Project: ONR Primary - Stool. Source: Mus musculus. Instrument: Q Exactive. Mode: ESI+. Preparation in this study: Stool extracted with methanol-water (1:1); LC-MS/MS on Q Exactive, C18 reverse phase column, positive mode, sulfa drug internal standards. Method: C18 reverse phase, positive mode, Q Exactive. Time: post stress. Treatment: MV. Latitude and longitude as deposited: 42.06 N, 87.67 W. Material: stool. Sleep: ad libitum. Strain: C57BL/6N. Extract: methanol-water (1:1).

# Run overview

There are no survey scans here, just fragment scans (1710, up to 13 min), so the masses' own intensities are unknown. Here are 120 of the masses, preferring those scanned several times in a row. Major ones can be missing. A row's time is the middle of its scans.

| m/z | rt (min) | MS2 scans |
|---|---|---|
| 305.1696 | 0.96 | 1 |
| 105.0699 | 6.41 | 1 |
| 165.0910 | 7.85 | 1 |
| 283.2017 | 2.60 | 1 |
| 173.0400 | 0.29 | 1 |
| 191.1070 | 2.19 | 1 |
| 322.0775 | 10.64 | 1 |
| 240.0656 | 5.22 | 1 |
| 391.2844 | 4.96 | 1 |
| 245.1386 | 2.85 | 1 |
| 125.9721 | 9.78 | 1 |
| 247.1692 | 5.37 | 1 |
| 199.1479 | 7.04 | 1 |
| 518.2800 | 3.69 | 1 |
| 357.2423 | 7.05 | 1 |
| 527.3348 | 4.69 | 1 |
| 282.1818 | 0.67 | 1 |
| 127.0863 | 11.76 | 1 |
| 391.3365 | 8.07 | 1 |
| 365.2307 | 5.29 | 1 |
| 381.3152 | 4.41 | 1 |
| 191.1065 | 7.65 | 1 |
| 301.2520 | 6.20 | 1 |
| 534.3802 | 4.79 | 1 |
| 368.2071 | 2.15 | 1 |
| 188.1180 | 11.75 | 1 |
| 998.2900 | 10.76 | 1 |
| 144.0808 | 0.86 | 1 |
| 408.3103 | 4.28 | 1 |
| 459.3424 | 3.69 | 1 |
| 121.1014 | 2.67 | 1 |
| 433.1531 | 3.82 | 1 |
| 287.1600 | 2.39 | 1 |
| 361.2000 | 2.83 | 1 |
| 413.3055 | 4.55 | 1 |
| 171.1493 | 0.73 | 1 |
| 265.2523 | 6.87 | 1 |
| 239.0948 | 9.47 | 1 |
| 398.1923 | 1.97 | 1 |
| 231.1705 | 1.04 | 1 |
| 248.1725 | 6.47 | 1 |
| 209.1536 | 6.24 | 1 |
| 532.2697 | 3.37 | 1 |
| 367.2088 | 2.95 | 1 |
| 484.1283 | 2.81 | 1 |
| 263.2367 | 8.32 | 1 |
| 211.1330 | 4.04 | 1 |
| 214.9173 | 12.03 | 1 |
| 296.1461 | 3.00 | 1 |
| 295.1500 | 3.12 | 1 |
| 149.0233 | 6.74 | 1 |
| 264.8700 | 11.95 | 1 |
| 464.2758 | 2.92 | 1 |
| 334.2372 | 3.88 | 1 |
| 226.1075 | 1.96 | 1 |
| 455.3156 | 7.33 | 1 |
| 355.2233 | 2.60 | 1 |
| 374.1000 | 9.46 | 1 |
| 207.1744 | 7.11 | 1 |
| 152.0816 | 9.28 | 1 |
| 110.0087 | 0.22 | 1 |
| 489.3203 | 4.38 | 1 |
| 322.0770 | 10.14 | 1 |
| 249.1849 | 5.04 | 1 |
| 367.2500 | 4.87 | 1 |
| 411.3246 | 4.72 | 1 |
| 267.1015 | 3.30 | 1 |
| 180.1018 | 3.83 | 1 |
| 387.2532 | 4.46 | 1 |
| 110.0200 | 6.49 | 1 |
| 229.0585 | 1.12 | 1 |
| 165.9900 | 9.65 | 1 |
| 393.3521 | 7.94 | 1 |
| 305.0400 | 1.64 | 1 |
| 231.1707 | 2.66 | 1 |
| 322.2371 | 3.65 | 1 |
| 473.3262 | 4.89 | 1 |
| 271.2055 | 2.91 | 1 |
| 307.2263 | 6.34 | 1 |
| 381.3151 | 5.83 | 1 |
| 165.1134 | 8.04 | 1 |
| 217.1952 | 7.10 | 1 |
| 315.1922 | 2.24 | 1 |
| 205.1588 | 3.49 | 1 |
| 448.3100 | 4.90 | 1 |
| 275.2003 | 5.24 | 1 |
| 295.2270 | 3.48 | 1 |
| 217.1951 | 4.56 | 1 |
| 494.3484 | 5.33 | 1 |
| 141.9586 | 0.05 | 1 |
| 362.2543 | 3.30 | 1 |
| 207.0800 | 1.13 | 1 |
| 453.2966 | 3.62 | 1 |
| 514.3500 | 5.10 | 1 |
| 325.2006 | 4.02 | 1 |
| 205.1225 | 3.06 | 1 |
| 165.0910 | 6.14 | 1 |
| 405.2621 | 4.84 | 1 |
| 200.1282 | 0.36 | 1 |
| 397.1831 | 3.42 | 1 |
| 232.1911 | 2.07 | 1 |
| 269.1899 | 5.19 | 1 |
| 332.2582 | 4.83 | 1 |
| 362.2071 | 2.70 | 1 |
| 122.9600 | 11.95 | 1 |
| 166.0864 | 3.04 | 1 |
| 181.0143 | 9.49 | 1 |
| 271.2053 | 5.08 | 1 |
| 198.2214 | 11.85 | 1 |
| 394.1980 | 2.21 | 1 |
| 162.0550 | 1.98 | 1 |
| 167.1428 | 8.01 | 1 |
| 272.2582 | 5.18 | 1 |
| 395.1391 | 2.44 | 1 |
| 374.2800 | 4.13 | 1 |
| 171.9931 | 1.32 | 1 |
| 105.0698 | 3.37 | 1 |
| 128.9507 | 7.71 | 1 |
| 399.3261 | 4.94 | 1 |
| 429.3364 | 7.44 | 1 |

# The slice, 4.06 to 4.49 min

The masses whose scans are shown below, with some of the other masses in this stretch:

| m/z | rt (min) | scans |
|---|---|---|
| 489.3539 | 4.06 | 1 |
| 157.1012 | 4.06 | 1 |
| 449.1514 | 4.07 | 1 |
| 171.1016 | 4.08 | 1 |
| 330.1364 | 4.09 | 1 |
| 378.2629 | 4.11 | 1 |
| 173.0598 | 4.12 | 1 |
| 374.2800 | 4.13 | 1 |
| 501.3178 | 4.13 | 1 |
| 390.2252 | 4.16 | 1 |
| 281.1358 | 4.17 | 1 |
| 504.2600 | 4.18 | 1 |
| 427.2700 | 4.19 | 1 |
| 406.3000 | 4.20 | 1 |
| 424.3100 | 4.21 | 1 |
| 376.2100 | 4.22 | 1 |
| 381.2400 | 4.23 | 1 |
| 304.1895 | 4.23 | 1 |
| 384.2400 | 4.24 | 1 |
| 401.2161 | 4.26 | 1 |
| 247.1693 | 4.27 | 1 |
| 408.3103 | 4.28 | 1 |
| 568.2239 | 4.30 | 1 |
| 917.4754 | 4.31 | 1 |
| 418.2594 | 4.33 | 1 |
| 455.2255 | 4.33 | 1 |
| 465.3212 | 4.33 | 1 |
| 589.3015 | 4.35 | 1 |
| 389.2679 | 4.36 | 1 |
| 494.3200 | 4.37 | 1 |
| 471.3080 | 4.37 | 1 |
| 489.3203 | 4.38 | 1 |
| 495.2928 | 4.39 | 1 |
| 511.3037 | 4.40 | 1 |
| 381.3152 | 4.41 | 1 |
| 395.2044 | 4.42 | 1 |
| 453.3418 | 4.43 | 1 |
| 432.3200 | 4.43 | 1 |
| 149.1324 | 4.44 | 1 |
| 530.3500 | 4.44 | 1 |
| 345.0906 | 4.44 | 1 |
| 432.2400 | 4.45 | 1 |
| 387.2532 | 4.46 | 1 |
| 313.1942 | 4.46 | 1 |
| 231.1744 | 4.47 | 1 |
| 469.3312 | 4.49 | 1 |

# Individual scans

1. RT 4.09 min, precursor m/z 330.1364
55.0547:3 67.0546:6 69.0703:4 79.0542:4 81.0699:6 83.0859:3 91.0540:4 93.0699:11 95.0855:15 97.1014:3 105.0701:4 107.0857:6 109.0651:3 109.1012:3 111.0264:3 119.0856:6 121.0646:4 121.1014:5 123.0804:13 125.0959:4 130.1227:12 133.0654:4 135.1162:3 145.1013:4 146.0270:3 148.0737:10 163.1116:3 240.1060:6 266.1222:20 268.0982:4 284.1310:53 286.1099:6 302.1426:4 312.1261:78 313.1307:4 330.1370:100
Best ion formula, uncertain: C15H24NO5S+. (p = 0.59).
Peak formulas, by exact mass: 67.0546 C5H7+ | 69.0703 C5H9+ | 79.0542 C6H7+ | 81.0699 C6H9+ | 91.0540 C7H7+ | 93.0699 C7H9+ | 95.0855 C7H11+ | 105.0701 C8H9+ | 107.0857 C8H11+ | 109.0651 C7H9O+ | 109.1012 C8H13+ | 111.0264 C6H7S+ | 119.0856 C9H11+ | 121.0646 C8H9O+ | 121.1014 C9H13+ | 123.0804 C8H11O+ | 125.0959 C8H13O+ | 130.1227 C7H16NO+ | 133.0654 C9H9O+ loss of C6H15NO4S | 135.1162 C10H15+ loss of C5H9NO5S | 145.1013 C11H13+ loss of C4H11NO5S | 146.0270 C5H8NO2S+ loss of C10H16O3 | 163.1116 C11H15O+ loss of C4H9NO4S | 240.1060 C12H18NO2S+ loss of C3H6O3 | 266.1222 C14H20NO2S+ loss of CH2O2 + H2O | 284.1310 C14H22NO3S+ loss of CH2O2 | 286.1099 C13H20NO4S+ loss of C2H4O | 302.1426 C14H24NO4S+ loss of CO | 312.1261 C15H22NO4S+ loss of H2O | 330.1370 C15H24NO5S+ precursor

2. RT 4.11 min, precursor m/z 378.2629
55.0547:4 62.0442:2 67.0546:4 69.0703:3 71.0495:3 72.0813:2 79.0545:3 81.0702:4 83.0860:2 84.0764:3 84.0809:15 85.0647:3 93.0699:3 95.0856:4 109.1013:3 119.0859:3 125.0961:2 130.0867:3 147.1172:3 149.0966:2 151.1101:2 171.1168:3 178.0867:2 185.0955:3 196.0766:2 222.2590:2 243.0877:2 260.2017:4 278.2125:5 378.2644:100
Best ion formula, uncertain: C22H36NO4+. (p = 0.80).
Peak formulas, by exact mass: 55.0547 C4H7+ | 67.0546 C5H7+ | 69.0703 C5H9+ | 71.0495 C4H7O+ | 72.0813 C4H10N+ | 79.0545 C6H7+ | 81.0702 C6H9+ | 83.0860 C6H11+ | 84.0809 C5H10N+ | 85.0647 C5H9O+ | 93.0699 C7H9+ | 95.0856 C7H11+ | 109.1013 C8H13+ | 119.0859 C9H11+ | 125.0961 C8H13O+ | 130.0867 C6H12NO2+ | 147.1172 C11H15+ | 149.0966 C10H13O+ | 171.1168 C13H15+ | 178.0867 C10H12NO2+ | 185.0955 C13H13O+ | 196.0766 C13H10NO+ | 260.2017 C17H26NO+ loss of C5H10O3 | 278.2125 C17H28NO2+ loss of C5H8O2 | 378.2644 C22H36NO4+ precursor

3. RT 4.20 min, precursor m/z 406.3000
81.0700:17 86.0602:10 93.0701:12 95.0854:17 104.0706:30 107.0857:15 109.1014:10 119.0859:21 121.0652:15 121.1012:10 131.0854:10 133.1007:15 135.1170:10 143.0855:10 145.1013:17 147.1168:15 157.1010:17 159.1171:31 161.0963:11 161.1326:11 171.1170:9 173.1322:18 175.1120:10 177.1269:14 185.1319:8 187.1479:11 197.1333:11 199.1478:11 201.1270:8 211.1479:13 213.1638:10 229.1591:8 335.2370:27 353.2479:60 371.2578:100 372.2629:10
Low-mass fragments fit 173.1322 C13H17+, 171.1170 C13H15+, 161.1326 C12H17+, 159.1171 C12H15+, 157.1010 C12H13+, 147.1168 C11H15+, 145.1013 C11H13+, 143.0855 C11H11+, 135.1170 C10H15+, 133.1007 C10H13+, 131.0854 C10H11+, 121.1012 C9H13+, 121.0652 C8H9O+, 119.0859 C9H11+, 109.1014 C8H13+, 107.0857 C8H11+, 104.0706 C4H10NO2+, 95.0854 C7H11+, 93.0701 C7H9+, 86.0602 C4H8NO+, 81.0700 C6H9+.

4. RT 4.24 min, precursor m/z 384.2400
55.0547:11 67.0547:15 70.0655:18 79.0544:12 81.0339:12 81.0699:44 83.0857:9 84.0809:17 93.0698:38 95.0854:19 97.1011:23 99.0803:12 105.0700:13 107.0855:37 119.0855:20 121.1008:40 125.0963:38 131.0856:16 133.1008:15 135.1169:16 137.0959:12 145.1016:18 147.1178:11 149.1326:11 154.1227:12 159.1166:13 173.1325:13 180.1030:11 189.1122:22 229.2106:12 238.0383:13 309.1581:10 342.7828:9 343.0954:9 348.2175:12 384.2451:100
Low-mass fragments fit 173.1325 C13H17+, 159.1166 C12H15+, 154.1227 C9H16NO+, 149.1326 C11H17+, 145.1016 C11H13+, 137.0959 C9H13O+, 135.1169 C10H15+, 133.1008 C10H13+, 131.0856 C10H11+, 125.0963 C8H13O+, 121.1008 C9H13+, 119.0855 C9H11+, 107.0855 C8H11+, 105.0700 C8H9+, 99.0803 C6H11O+, 97.1011 C7H13+, 95.0854 C7H11+, 93.0698 C7H9+, 84.0809 C5H10N+, 83.0857 C6H11+, 81.0699 C6H9+, 81.0339 C5H5O+, 79.0544 C6H7+, 70.0655 C4H8N+, 67.0547 C5H7+, 55.0547 C4H7+. Often a marker: 84.0809 (lysine or pipecolate immonium), 70.0655 (proline immonium); isomers are possible.

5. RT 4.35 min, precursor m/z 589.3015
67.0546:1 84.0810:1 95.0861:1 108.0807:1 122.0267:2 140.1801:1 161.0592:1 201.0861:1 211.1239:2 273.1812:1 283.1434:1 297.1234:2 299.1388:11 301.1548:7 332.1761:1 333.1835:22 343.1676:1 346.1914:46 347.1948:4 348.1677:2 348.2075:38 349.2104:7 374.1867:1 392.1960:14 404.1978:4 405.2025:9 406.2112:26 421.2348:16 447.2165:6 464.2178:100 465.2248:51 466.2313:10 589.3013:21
C33H41N4O6+; most likely C33H40N4O6 as [M+H]+. No structure assigned. (p = 0.84).
Candidates for C33H40N4O6 [M+H]+, with the chance of each: 10% CC=C1C(=CC2=NC(=Cc3[nH]c(CC4NC(=O)C(CC)=C4C)c(C)c3CCC(=O)O)C(CCC(=O)O)=C2C)NC(=O)C1C (in silico) | 90% none of these
Peak formulas, by exact mass: 299.1388 C17H19N2O3+ | 301.1548 C17H21N2O3+ | 333.1835 C21H23N3O+• | 346.1914 C22H24N3O+ | 348.2075 C22H26N3O+ | 392.1960 C23H26N3O3+ loss of C10H15NO3 | 404.1978 C24H26N3O3+ loss of C9H15NO3 | 405.2025 C21H29N2O6+ loss of C12H12N2 | 406.2112 C24H28N3O3+ loss of C9H13NO3 | 421.2348 C22H33N2O6+ loss of C11H8N2 | 447.2165 C28H31O5+ loss of C5H10N4O | 464.2178 C26H30N3O5+ loss of C7H11NO | 465.2248 C26H31N3O5+• | 589.3013 C33H41N4O6+ precursor

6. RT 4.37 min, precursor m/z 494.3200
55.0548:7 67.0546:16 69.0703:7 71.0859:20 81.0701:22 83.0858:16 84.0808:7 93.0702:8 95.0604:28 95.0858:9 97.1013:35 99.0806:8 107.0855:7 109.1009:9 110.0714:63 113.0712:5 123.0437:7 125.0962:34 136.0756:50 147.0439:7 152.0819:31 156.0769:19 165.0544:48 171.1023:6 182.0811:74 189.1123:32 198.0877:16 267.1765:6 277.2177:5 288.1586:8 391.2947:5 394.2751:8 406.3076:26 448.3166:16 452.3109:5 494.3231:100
Best ion formula, uncertain: C26H44N3O6+. (p = 0.56).
Candidates for C26H43N3O6 [M+H]+, with the chance of each: 12% CC(=O)N(C(=O)CCCCCCCCCCCCCCCCC(=O)O)C(Cc1cnc[nH]1)C(=O)O (in silico) | 88% none of these
Peak formulas, by exact mass: 55.0548 C4H7+ | 67.0546 C5H7+ | 69.0703 C5H9+ | 71.0859 C5H11+ | 81.0701 C6H9+ | 83.0858 C6H11+ | 84.0808 C5H10N+ | 93.0702 C7H9+ | 95.0604 C5H7N2+ | 95.0858 C7H11+ | 97.1013 C7H13+ | 99.0806 C6H11O+ | 107.0855 C8H11+ | 109.1009 C8H13+ | 110.0714 C5H8N3+ | 113.0712 C5H9N2O+ | 123.0437 C7H7O2+ | 125.0962 C8H13O+ | 136.0756 C8H10NO+ | 147.0439 C9H7O2+ | 152.0819 C7H10N3O+ | 156.0769 C6H10N3O2+ | 165.0544 C9H9O3+ | 171.1023 C9H15O3+ | 182.0811 C9H12NO3+ | 189.1123 C9H17O4+ | 198.0877 C8H12N3O3+ | 288.1586 C17H22NO3+ | 391.2947 C23H39N2O3+ loss of C3H5NO3 | 406.3076 C23H40N3O3+ loss of C3H4O3 | 448.3166 C25H42N3O4+ loss of CH2O2 | 452.3109 C24H42N3O5+ loss of C2H2O | 494.3231 C26H44N3O6+ precursor

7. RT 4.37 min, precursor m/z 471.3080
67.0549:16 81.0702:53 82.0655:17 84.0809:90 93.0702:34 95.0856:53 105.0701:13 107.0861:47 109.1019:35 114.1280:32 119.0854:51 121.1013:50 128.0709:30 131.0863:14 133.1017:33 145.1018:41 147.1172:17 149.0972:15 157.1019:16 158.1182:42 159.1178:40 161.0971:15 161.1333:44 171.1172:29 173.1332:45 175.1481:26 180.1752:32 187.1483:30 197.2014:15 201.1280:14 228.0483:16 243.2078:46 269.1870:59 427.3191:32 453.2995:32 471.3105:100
Tentative formulas, best first: C24H43N2O7+ 0.08. Neutral losses: CO2 to 427.3191. Low-mass fragments fit 173.1332 C13H17+, 171.1172 C13H15+, 161.1333 C12H17+, 158.1182 C8H16NO2+, 157.1019 C12H13+, 147.1172 C11H15+, 145.1018 C11H13+, 133.1017 C10H13+, 128.0709 C6H10NO2+, 121.1013 C9H13+, 119.0854 C9H11+, 114.1280 C7H16N+, 107.0861 C8H11+, 105.0701 C8H9+, 95.0856 C7H11+, 93.0702 C7H9+, 84.0809 C5H10N+, 82.0655 C5H8N+, 81.0702 C6H9+, 67.0549 C5H7+. Often a marker: 84.0809 (lysine or pipecolate immonium); isomers are possible.

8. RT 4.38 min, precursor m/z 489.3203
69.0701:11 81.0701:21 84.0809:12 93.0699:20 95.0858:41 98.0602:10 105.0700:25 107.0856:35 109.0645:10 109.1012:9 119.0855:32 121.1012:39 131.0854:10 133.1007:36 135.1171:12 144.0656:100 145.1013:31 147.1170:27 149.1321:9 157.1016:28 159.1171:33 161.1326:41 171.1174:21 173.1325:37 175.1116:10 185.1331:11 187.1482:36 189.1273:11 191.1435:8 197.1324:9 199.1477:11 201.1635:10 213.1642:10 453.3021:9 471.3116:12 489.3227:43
Neutral losses: H2O to 471.3116. Low-mass fragments fit 173.1325 C13H17+, 171.1174 C13H15+, 161.1326 C12H17+, 159.1171 C12H15+, 157.1016 C12H13+, 149.1321 C11H17+, 147.1170 C11H15+, 145.1013 C11H13+, 144.0656 C6H10NO3+, 135.1171 C10H15+, 133.1007 C10H13+, 131.0854 C10H11+, 121.1012 C9H13+, 119.0855 C9H11+, 109.1012 C8H13+, 107.0856 C8H11+, 105.0700 C8H9+, 98.0602 C5H8NO+, 95.0858 C7H11+, 93.0699 C7H9+, 84.0809 C5H10N+, 81.0701 C6H9+, 69.0701 C5H9+.

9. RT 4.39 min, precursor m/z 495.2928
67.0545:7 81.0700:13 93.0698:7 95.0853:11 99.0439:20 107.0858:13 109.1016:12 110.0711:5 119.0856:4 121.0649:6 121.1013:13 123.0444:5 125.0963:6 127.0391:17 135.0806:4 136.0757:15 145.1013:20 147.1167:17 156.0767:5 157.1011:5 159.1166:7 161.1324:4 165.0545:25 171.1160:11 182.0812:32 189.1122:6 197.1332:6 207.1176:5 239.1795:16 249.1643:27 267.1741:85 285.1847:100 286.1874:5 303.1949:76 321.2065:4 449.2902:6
C27H43O8+; most likely C27H42O8 as [M+H]+. No structure assigned. This scan alone may not settle the call. (p = 0.71).
Peak formulas, by exact mass: 67.0545 C5H7+ | 81.0700 C6H9+ | 93.0698 C7H9+ | 95.0853 C7H11+ | 99.0439 C5H7O2+ | 107.0858 C8H11+ | 109.1016 C8H13+ | 119.0856 C9H11+ | 121.0649 C8H9O+ | 121.1013 C9H13+ | 123.0444 C7H7O2+ | 125.0963 C8H13O+ | 127.0391 C6H7O3+ | 135.0806 C9H11O+ | 145.1013 C11H13+ | 147.1167 C11H15+ | 157.1011 C12H13+ | 159.1166 C12H15+ | 161.1324 C12H17+ | 165.0545 C9H9O3+ | 171.1160 C13H15+ | 189.1122 C9H17O4+ | 197.1332 C15H17+ | 207.1176 C16H15+ | 239.1795 C18H23+ | 249.1643 C19H21+ | 267.1741 C19H23O+ | 285.1847 C19H25O2+ | 303.1949 C19H27O3+ loss of C8H16O5 | 449.2902 C26H41O6+ loss of CH2O2

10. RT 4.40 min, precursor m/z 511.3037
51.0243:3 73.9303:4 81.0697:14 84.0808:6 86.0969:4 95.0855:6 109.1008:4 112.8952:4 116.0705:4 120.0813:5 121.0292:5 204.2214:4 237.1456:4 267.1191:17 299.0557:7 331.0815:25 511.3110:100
Low-mass fragments fit 120.0813 C8H10N+, 116.0705 C5H10NO2+, 109.1008 C8H13+, 95.0855 C7H11+, 86.0969 C5H12N+, 84.0808 C5H10N+, 81.0697 C6H9+. Often a marker: 120.0813 (phenylalanine immonium), 86.0969 (leucine or isoleucine immonium), 84.0808 (lysine or pipecolate immonium); isomers are possible.

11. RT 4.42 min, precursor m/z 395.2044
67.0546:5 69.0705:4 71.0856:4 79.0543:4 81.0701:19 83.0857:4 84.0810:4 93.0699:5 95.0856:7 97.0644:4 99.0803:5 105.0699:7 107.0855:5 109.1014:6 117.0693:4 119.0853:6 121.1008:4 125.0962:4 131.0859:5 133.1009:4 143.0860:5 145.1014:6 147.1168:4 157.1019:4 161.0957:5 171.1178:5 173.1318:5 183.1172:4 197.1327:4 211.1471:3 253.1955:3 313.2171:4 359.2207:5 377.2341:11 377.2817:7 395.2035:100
Low-mass fragments fit 173.1318 C13H17+, 157.1019 C12H13+, 147.1168 C11H15+, 145.1014 C11H13+, 143.0860 C11H11+, 133.1009 C10H13+, 131.0859 C10H11+, 125.0962 C8H13O+, 121.1008 C9H13+, 119.0853 C9H11+, 117.0693 C9H9+, 109.1014 C8H13+, 107.0855 C8H11+, 105.0699 C8H9+, 99.0803 C6H11O+, 95.0856 C7H11+, 93.0699 C7H9+, 84.0810 C5H10N+, 83.0857 C6H11+, 81.0701 C6H9+, 79.0543 C6H7+, 71.0856 C5H11+, 69.0705 C5H9+, 67.0546 C5H7+. Often a marker: 84.0810 (lysine or pipecolate immonium); isomers are possible.

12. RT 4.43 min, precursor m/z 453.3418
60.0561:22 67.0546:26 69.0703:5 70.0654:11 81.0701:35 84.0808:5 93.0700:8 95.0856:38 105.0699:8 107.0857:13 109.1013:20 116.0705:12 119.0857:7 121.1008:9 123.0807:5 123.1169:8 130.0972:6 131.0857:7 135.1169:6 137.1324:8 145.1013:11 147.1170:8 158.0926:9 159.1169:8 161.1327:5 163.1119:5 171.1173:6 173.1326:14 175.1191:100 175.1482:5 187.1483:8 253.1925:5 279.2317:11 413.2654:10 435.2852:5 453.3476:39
Low-mass fragments fit 173.1326 C13H17+, 171.1173 C13H15+, 163.1119 C11H15O+, 161.1327 C12H17+, 159.1169 C12H15+, 158.0926 C6H12N3O2+, 147.1170 C11H15+, 145.1013 C11H13+, 137.1324 C10H17+, 135.1169 C10H15+, 131.0857 C10H11+, 130.0972 C5H12N3O+, 123.1169 C9H15+, 121.1008 C9H13+, 119.0857 C9H11+, 116.0705 C5H10NO2+, 109.1013 C8H13+, 107.0857 C8H11+, 105.0699 C8H9+, 95.0856 C7H11+, 93.0700 C7H9+, 84.0808 C5H10N+, 81.0701 C6H9+, 70.0654 C4H8N+, 67.0546 C5H7+.

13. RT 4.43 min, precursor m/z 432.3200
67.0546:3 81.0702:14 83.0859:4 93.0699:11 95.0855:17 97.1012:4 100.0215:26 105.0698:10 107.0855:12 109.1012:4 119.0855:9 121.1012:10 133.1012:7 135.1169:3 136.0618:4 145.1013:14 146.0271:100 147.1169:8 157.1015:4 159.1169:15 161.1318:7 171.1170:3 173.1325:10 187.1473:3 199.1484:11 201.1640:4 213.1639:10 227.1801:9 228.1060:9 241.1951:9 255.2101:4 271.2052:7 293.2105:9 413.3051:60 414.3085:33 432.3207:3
Best ion formula, uncertain: C27H43O4+. What was isolated is the M+1 isotope of that ion.

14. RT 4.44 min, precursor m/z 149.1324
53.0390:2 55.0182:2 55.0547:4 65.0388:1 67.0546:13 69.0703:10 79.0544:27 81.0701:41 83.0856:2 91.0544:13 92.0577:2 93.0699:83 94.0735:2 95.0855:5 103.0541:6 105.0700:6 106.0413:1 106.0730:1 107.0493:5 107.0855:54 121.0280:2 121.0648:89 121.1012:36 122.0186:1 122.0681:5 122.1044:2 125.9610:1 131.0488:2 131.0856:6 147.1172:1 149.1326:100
The ion is C11H17+. (p = 1.00).
Peak formulas, by exact mass: 55.0547 C4H7+ loss of C7H10 | 67.0546 C5H7+ loss of C6H10 | 69.0703 C5H9+ loss of C6H8 | 79.0544 C6H7+ loss of C5H10 | 81.0701 C6H9+ loss of C5H8 | 91.0544 C7H7+ loss of C4H10 | 93.0699 C7H9+ loss of C4H8 | 95.0855 C7H11+ loss of C4H6 | 105.0700 C8H9+ loss of C3H8 | 107.0855 C8H11+ loss of C3H6 | 121.1012 C9H13+ loss of C2H4 | 149.1326 C11H17+ precursor

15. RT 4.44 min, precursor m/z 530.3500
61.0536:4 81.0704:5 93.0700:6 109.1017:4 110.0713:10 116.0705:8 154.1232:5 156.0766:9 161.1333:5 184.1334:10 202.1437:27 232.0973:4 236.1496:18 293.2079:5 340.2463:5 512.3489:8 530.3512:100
Low-mass fragments fit 156.0766 C6H10N3O2+, 154.1232 C9H16NO+, 116.0705 C5H10NO2+, 110.0713 C5H8N3+, 109.1017 C8H13+, 93.0700 C7H9+, 81.0704 C6H9+. Often a marker: 110.0713 (histidine immonium); isomers are possible.

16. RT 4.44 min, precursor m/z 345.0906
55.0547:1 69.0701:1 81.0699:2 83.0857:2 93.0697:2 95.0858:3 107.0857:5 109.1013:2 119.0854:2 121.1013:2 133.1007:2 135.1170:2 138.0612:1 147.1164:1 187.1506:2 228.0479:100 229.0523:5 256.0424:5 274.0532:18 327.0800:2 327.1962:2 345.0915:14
C17H17N2O4S+; most likely C17H16N2O4S as [M+H]+. No structure assigned. This scan alone may not settle the call. (p = 0.74).
Peak formulas, by exact mass: 107.0857 C8H11+ | 228.0479 C13H10NOS+ loss of C4H7NO3 | 256.0424 C14H10NO2S+ loss of C3H7NO2 | 274.0532 C14H12NO3S+ loss of C3H5NO | 345.0915 C17H17N2O4S+ precursor

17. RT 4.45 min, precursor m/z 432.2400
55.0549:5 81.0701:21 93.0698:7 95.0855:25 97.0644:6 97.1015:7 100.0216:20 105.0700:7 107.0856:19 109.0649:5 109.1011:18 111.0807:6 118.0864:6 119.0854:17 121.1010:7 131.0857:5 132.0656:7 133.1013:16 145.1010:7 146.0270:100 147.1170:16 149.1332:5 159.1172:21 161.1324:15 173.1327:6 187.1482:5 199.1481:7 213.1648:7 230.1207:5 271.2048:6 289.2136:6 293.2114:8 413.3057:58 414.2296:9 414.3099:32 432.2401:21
Best ion formula, uncertain: C21H38NO6S+. This scan alone may not settle the call. (p = 0.58).
Peak formulas, by exact mass: 55.0549 C4H7+ | 81.0701 C6H9+ | 93.0698 C7H9+ | 95.0855 C7H11+ | 97.0644 C6H9O+ | 97.1015 C7H13+ | 100.0216 C4H6NS+ | 105.0700 C8H9+ | 107.0856 C8H11+ | 109.0649 C7H9O+ | 109.1011 C8H13+ | 111.0807 C7H11O+ | 118.0864 C5H12NO2+ | 119.0854 C9H11+ | 121.1010 C9H13+ | 131.0857 C10H11+ | 132.0656 C5H10NO3+ | 133.1013 C10H13+ | 145.1010 C11H13+ | 146.0270 C5H8NO2S+ | 147.1170 C11H15+ | 149.1332 C11H17+ | 159.1172 C12H15+ | 161.1324 C12H17+ | 173.1327 C13H17+ | 187.1482 C14H19+ | 199.1481 C15H19+ | 213.1648 C16H21+ | 230.1207 C11H20NO2S+ | 271.2048 C19H27O+ | 293.2114 C18H29O3+ loss of C3H9NO3S | 414.2296 C21H36NO5S+ loss of H2O | 432.2401 C21H38NO6S+ precursor

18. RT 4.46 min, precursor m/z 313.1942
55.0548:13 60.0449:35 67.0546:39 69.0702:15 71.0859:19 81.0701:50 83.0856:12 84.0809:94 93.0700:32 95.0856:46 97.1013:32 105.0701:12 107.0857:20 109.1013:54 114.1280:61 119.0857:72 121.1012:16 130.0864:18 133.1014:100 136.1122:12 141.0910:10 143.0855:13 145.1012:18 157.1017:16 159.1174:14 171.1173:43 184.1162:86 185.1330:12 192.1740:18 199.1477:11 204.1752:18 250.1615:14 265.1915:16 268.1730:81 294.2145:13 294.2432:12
Tentative formulas, best first: C16H29N2O2S+ 0.64. If right, neutral C16H28N2O2S, [M+H]+. Assuming C16H29N2O2S+: assigned product ions: 268.1730 C15H26NOS+, 265.1915 C15H25N2O2+, 250.1615 C15H24NS+, 204.1752 C14H22N+, 199.1477 C15H19+, 192.1740 C13H22N+, 185.1330 C14H17+, 184.1162 C10H18NS+, 171.1173 C13H15+, 159.1174 C12H15+, 157.1017 C12H13+, 145.1012 C11H13+, 143.0855 C11H11+, 141.0910 C8H13O2+, 136.1122 C9H14N+, 133.1014 C10H13+, 130.0864 C6H12NO2+, 121.1012 C9H13+, 119.0857 C9H11+, 114.1280 C7H16N+, 109.1013 C8H13+, 107.0857 C8H11+, 105.0701 C8H9+, 97.1013 C7H13+, 95.0856 C7H11+, 93.0700 C7H9+, 84.0809 C5H10N+, 83.0856 C6H11+, 81.0701 C6H9+, 71.0859 C5H11+, 69.0702 C5H9+, 67.0546 C5H7+, 60.0449 C2H6NO+, 55.0548 C4H7+. Neutral losses: CH3NO to 268.1730, CH4S to 265.1915.

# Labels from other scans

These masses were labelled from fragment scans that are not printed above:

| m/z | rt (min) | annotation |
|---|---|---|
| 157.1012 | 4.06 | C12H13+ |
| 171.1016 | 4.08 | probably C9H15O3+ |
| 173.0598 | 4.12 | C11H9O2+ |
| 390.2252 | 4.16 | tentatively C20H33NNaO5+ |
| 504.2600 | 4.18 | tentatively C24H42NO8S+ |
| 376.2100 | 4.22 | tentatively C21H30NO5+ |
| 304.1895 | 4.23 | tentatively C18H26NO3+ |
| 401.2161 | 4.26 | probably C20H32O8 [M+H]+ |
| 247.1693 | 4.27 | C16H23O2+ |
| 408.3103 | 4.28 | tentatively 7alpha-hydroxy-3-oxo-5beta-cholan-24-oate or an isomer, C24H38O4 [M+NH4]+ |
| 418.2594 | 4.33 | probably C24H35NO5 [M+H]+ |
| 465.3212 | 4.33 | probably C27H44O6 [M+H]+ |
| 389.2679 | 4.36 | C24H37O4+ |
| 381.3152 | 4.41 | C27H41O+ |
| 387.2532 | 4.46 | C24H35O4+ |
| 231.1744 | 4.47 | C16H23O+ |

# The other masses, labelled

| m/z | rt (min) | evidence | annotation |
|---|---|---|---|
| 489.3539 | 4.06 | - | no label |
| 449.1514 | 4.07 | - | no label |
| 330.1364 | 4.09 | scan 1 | tentatively C15H24NO5S+ |
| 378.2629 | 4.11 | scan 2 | tentatively C22H36NO4+ |
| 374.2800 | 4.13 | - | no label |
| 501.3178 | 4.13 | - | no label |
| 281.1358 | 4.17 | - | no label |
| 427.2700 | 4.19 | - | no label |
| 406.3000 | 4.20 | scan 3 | no label |
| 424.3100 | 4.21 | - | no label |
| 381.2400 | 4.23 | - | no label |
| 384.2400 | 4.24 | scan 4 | no label |
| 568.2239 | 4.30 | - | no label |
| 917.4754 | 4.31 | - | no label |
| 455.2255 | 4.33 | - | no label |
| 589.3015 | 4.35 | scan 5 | probably C33H40N4O6 [M+H]+ |
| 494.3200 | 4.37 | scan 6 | tentatively C26H44N3O6+ |
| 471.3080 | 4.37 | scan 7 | no label |
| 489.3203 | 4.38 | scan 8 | no label |
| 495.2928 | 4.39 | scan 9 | probably C27H42O8 [M+H]+ |
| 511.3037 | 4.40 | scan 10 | no label |
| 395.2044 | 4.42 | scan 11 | no label |
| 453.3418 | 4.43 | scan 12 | no label |
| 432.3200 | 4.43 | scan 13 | perhaps an isotope peak of C27H43O4+ |
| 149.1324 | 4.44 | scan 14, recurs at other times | C11H17+ (perhaps background, or a peak's tail) |
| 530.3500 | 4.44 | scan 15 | no label |
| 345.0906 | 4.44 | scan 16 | probably C17H16N2O4S [M+H]+ |
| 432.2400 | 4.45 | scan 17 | tentatively C21H38NO6S+ |
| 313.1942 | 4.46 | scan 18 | no label |
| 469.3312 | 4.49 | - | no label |